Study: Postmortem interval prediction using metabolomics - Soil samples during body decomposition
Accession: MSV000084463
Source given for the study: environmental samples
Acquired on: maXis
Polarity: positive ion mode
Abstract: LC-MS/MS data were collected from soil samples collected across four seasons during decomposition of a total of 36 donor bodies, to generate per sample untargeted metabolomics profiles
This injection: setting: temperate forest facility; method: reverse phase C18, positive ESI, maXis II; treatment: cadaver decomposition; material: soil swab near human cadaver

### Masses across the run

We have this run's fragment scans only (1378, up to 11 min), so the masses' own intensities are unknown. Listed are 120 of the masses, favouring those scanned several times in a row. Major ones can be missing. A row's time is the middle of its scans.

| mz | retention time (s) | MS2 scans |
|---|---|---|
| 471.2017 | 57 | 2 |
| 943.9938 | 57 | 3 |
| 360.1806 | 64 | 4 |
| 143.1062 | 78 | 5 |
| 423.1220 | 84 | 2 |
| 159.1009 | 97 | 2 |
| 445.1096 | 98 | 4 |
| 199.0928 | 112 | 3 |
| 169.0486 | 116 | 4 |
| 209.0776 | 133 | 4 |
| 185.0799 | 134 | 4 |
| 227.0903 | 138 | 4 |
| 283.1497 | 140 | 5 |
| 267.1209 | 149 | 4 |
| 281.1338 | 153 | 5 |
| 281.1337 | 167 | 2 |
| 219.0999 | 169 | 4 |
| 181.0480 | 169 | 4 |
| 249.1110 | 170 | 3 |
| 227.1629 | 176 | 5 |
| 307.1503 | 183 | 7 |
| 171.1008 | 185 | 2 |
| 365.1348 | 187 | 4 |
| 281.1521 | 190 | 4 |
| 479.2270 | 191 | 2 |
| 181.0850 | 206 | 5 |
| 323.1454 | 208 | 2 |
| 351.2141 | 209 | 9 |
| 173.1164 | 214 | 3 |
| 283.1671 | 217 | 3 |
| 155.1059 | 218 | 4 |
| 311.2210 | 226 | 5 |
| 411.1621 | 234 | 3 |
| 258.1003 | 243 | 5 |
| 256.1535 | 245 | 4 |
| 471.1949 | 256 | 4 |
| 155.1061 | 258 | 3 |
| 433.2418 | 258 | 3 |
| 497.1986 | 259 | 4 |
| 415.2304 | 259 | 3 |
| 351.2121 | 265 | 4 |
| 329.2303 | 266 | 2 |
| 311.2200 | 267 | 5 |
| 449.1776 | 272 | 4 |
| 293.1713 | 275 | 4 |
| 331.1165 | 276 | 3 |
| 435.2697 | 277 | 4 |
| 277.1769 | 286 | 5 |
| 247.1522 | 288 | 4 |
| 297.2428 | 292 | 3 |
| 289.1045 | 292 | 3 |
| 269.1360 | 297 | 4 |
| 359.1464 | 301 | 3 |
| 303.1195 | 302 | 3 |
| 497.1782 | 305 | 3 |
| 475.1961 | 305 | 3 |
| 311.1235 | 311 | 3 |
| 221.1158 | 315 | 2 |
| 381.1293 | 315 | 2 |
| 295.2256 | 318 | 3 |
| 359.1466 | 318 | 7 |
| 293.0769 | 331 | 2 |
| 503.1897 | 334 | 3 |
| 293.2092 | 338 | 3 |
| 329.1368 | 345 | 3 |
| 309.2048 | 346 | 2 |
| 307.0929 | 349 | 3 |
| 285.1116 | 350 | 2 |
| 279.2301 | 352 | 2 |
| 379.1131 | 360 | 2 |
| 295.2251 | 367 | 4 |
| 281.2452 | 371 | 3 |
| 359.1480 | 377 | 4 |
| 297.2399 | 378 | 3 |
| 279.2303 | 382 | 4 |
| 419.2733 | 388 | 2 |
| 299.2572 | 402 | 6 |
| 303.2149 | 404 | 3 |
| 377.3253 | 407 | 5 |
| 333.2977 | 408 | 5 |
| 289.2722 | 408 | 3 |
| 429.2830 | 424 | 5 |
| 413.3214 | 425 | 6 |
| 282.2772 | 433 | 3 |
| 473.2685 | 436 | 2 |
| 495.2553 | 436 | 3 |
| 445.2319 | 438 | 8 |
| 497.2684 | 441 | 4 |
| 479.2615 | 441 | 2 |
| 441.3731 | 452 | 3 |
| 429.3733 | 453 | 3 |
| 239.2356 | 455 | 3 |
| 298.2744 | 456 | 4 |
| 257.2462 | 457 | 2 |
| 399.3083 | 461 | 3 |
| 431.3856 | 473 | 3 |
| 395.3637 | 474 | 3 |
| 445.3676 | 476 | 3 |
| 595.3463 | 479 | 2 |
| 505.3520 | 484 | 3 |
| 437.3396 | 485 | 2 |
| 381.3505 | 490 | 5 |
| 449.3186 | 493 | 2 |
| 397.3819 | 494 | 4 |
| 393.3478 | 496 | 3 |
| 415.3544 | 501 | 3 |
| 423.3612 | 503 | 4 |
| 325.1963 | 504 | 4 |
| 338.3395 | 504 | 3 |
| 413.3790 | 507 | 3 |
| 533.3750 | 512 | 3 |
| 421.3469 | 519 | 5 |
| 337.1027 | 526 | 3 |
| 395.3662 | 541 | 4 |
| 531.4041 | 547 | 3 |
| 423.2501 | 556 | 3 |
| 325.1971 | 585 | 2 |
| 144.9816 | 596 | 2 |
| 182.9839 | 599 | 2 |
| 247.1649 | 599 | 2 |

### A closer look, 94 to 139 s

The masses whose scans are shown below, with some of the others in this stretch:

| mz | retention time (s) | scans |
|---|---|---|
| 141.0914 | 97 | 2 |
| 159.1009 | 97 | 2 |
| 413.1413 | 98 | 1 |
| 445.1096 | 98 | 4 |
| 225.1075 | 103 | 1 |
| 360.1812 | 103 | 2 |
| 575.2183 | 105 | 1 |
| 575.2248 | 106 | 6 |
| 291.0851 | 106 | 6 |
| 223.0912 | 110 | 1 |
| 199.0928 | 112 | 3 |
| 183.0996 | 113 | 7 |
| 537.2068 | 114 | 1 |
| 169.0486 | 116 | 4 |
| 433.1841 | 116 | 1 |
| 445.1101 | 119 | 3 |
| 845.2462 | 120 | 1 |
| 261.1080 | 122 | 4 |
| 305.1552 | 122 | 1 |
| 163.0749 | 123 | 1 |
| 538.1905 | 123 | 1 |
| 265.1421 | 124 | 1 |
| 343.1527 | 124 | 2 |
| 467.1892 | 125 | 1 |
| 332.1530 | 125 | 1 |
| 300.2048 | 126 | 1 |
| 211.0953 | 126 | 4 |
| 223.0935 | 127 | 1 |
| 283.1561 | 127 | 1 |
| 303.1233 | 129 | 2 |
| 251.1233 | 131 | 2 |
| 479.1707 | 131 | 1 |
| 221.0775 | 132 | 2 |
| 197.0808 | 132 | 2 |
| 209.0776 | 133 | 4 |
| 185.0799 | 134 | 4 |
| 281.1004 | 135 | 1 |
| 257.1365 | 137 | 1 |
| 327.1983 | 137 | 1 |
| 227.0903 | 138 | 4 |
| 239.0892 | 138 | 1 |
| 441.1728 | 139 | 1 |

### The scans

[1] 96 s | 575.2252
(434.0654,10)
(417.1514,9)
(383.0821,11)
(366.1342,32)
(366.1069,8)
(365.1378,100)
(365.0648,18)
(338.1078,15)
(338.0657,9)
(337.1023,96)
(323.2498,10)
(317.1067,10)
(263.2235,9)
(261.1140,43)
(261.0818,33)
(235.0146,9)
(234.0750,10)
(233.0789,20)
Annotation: Ion C31H36NaO9+, likely [M+Na]+ of C31H36O9; structure open. A better scan would help confirm this. Confidence 0.74.
Assigned peaks:
337.1023: C18H18NaO5+
261.1140: C15H17O4+

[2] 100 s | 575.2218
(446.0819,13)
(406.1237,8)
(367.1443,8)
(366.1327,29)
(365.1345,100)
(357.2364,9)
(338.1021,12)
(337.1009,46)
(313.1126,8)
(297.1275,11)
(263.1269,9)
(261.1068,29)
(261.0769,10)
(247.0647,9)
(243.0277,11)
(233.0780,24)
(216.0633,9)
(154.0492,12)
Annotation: Ion C31H36NaO9+, likely [M+Na]+ of C31H36O9; structure open. Confidence 0.76.
Assigned peaks:
337.1009: C18H18NaO5+
261.1068: C13H18NaO4+
261.0769: C14H13O5+

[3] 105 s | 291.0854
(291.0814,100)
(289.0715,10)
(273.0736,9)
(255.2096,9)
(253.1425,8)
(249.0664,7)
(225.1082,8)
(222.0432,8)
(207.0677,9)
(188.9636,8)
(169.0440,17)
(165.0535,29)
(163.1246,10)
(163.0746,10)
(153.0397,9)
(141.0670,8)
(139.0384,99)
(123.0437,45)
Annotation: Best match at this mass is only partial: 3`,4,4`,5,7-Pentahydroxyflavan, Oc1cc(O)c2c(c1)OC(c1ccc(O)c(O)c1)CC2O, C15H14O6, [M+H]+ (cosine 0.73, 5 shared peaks). No formula scored well.

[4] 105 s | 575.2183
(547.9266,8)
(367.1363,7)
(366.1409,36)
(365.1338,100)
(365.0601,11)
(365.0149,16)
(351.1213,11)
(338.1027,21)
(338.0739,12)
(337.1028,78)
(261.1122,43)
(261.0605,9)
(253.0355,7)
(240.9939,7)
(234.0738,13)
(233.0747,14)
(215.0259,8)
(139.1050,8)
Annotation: Ion C31H36NaO9+, likely [M+Na]+ of C31H36O9; structure open. Confidence 0.76.
Assigned peaks:
365.0601: C18H14NaO7+
337.1028: C18H18NaO5+
253.0355: C11H9O7+
240.9939: C7H6NaO8+

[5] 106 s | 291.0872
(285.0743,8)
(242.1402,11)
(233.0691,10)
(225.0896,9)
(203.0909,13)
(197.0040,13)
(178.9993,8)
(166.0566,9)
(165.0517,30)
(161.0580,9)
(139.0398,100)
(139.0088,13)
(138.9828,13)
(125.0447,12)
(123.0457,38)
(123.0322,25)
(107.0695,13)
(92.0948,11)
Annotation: Ion C15H15O6+, likely [M+H]+ of C15H14O6; structure open.

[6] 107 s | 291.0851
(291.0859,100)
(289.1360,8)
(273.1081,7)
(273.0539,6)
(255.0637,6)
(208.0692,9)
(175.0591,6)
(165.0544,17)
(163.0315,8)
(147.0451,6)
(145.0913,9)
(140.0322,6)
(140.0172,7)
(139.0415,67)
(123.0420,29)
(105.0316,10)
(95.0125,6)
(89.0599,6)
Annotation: Ion C15H15O6+, likely [M+H]+ of C15H14O6; structure open.

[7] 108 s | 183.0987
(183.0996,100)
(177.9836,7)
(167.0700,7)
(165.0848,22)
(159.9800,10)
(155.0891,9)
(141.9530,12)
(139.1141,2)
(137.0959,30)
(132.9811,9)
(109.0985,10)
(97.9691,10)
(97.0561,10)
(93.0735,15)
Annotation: Best ion formula, uncertain: C10H15O3+. A better scan would help confirm this.

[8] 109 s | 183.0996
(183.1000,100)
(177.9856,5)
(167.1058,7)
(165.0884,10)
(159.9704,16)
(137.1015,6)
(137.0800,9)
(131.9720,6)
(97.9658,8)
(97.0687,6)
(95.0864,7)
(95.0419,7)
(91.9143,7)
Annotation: Best ion formula, uncertain: C10H15O3+. A better scan would help confirm this.

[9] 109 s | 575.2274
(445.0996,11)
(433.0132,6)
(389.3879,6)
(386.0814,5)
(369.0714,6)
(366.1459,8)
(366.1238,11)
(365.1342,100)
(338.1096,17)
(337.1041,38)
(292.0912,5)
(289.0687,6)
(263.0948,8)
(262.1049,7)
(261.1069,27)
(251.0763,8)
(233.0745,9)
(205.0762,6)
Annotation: Ion C31H36NaO9+, likely [M+Na]+ of C31H36O9; structure open. Confidence 0.74.
Assigned peaks:
369.0714: C21H14NaO5+
261.1069: C13H18NaO4+

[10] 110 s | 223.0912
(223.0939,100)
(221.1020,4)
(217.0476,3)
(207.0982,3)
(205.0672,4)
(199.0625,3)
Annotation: Best ion formula, uncertain: C10H16NaO4+. A better scan would help confirm this.

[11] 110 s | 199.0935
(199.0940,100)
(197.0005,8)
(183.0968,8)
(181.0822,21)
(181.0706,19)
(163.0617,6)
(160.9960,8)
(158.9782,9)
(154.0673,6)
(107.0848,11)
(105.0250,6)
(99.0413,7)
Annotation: Best ion formula, uncertain: C10H15O4+. A better scan would help confirm this.

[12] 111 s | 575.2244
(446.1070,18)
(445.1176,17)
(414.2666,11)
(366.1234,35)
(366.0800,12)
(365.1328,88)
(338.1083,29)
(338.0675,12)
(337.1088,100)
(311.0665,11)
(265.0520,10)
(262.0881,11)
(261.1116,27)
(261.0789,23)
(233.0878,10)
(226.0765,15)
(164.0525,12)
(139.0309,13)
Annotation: Ion C31H36NaO9+, likely [M+Na]+ of C31H36O9; structure open. A better scan would help confirm this. Confidence 0.74.
Assigned peaks:
365.1328: C20H22NaO5+
337.1088: C20H17O5+

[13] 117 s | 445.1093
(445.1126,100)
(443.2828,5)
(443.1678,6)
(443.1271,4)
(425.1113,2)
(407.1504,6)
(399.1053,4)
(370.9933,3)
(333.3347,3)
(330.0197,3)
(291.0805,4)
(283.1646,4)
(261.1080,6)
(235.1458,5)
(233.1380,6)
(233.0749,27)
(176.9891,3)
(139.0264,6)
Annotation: The ion is C20H22NaO10+. Another ion of the same compound would help confirm this.

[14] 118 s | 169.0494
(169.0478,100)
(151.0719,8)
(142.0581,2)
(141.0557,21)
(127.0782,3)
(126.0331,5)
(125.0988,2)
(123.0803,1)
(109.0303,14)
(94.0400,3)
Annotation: [M+H]+ of C8H8O4; best candidate, uncertain: 2,6-Dimethoxyquinone, COC1=CC(=O)C=C(OC)C1=O.

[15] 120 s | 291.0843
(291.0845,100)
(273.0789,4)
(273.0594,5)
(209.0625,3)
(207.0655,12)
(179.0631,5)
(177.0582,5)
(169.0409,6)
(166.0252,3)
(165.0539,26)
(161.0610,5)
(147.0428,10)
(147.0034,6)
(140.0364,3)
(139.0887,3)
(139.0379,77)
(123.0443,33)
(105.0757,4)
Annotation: Formula C15H14O6, ion [M+H]+. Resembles epicatechin (Oc1cc(O)c2c(c1)OC(c1ccc(O)c(O)c1)C(O)C2) but not peak for peak; possibly an isomer. Could also be 3`,4,4`,5,7-Pentahydroxyflavan (Oc1cc(O)c2c(c1)OC(c1ccc(O)c(O)c1)CC2O). (Phenylpropanoids and polyketides / Flavonoids).
Assigned peaks:
291.0845: C15H15O6+ precursor
273.0789: C15H13O5+
207.0655: C11H11O4+
165.0539: C9H9O3+
161.0610: C10H9O2+
147.0428: C9H7O2+
139.0379: C7H7O3+
123.0443: C7H7O2+

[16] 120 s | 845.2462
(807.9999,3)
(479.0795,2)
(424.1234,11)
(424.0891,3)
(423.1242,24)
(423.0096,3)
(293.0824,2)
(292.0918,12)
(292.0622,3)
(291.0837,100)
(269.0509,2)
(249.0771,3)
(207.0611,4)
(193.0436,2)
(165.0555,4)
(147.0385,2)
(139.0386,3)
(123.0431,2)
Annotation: The ion is C40H45O20+. Confidence 0.94. Class: Flavonoids.

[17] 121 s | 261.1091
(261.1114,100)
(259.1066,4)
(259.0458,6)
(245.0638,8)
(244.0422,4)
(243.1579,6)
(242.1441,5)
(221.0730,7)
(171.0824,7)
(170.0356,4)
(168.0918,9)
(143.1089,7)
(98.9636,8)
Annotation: Best ion formula, uncertain: C13H18NaO4+. Another ion of the same compound would help confirm this.

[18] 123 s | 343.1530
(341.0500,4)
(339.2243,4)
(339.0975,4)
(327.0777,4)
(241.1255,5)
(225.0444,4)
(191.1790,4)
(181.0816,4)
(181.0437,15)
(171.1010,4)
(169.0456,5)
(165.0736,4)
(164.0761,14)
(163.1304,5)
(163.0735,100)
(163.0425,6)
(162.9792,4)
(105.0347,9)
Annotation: [M+H]+ of C20H22O5; best candidate, uncertain: Di(propylene glycol) dibenzoate, CC(COCC(C)OC(=O)c1ccccc1)OC(=O)c1ccccc1. A better scan would help confirm this. Confidence 0.59.
Structure candidates for C20H22O5 [M+H]+, most likely first:
0.59 Di(propylene glycol) dibenzoate, CC(COCC(C)OC(=O)c1ccccc1)OC(=O)c1ccccc1
0.06 3-(3-benzoyloxypropoxy)propyl benzoate, O=C(OCCCOCCCOC(=O)c1ccccc1)c1ccccc1
0.05 2-(2-benzoyloxypropoxy)propyl benzoate, CC(COC(=O)c1ccccc1)OCC(C)OC(=O)c1ccccc1
0.30 not listed
Assigned peaks:
171.1010: C9H15O3+
163.0735: C10H11O2+
105.0347: C7H5O+

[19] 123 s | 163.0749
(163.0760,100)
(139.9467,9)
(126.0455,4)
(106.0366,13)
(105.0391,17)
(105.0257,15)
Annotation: The ion is C10H11O2+. A better scan would help confirm this.

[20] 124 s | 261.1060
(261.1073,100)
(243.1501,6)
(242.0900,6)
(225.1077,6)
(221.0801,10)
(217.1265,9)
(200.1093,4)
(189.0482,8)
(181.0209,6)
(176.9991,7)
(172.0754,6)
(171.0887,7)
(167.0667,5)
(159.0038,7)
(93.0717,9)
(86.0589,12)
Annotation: Best ion formula, uncertain: C13H18NaO4+. Another ion of the same compound would help confirm this.

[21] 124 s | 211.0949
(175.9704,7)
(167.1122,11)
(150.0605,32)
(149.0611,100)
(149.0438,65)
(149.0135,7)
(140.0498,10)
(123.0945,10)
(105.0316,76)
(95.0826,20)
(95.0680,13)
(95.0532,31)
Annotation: The ion is C11H15O4+. A better scan would help confirm this.

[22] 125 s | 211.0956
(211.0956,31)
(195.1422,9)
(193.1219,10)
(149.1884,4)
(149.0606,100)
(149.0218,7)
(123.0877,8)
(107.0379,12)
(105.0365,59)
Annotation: Likely 2-(2-Hydroxyethoxy)ethyl benzoate, O=C(OCCOCCO)c1ccccc1 (C11H14O4, [M+H]+). Confidence 0.77. Class: Benzene and substituted derivatives. A better scan would help confirm this.
Structure candidates for C11H14O4 [M+H]+, most likely first:
0.77 2-(2-Hydroxyethoxy)ethyl benzoate, O=C(OCCOCCO)c1ccccc1
0.23 not listed
Assigned peaks:
211.0956: C11H15O4+ precursor
149.0606: C9H9O2+ (*CCOC(=O)c1ccccc1)
149.0218: C8H5O3+

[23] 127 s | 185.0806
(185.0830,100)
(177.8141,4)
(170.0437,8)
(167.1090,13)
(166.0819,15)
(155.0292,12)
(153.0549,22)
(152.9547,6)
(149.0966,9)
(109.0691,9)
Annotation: The ion is C9H13O4+. A better scan would help confirm this.

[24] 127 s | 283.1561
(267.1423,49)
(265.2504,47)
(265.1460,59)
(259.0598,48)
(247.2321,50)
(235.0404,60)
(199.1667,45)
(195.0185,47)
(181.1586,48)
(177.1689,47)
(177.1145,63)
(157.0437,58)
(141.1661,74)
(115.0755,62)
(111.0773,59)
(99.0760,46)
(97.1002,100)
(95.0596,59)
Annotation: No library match. No formula scored well. Mass differences fit H2O to 265.1460. By mass alone: 97.1002 C7H13+.

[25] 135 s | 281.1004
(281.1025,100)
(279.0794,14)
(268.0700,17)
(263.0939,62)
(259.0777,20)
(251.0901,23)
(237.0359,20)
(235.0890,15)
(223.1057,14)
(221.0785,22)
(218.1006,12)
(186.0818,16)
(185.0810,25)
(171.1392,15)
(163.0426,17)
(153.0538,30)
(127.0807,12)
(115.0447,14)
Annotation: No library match. No formula scored well. Mass differences fit CH2O to 251.0901, C2H4O2 to 221.0785.

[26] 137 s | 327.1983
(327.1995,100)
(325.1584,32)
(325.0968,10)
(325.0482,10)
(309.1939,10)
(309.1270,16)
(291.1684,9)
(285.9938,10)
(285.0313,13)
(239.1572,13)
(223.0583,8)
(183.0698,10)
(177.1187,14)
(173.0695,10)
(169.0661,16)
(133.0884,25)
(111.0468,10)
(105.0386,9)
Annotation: Best ion formula, uncertain: C14H31O8+. A better scan would help confirm this.

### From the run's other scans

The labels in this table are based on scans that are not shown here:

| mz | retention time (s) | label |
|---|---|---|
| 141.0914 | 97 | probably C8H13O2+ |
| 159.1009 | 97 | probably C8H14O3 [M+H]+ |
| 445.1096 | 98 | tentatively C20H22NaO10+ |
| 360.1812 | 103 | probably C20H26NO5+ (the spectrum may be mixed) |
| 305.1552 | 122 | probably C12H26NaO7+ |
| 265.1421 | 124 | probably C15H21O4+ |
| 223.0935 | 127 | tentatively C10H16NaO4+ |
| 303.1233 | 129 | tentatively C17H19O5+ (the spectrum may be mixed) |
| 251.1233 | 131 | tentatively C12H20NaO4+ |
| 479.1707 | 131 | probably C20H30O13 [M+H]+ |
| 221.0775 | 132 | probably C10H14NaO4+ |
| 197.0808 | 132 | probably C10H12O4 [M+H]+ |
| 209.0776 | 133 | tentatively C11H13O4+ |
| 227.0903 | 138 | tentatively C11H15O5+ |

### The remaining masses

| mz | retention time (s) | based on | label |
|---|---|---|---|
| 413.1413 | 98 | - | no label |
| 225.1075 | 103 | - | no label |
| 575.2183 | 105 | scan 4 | probably C31H36O9 [M+Na]+ |
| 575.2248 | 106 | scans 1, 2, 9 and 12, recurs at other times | probably C31H36O9 [M+Na]+ (perhaps background, or a peak's tail) |
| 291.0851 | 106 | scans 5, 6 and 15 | tentatively epicatechin or an isomer, C15H14O6 [M+H]+ |
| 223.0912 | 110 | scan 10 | tentatively C10H16NaO4+ |
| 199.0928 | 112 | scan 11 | tentatively C10H15O4+ |
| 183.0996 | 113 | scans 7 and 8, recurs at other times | tentatively C10H15O3+ (perhaps background, or a peak's tail) |
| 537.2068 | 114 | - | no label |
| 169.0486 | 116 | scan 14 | tentatively 2,6-Dimethoxyquinone, C8H8O4 [M+H]+ |
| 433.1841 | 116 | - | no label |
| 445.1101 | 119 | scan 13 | probably C20H22NaO10+ |
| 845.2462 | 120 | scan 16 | C40H45O20+ |
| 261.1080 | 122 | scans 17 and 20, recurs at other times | tentatively C13H18NaO4+ (perhaps background, or a peak's tail) |
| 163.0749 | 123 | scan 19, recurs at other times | probably C10H11O2+ (perhaps background, or a peak's tail) |
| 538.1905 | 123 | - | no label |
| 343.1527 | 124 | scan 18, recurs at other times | tentatively Di(propylene glycol) dibenzoate, C20H22O5 [M+H]+, usually a lab contaminant (perhaps background, or a peak's tail) |
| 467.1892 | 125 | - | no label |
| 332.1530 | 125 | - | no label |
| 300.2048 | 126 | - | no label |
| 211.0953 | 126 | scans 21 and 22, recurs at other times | likely 2-(2-Hydroxyethoxy)ethyl benzoate, C11H14O4 [M+H]+, usually a lab contaminant (perhaps background, or a peak's tail) |
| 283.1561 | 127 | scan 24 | no label |
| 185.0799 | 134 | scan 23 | probably C9H13O4+ |
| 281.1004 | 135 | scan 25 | no label |
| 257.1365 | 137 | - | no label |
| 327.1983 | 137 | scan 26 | tentatively C14H31O8+ |
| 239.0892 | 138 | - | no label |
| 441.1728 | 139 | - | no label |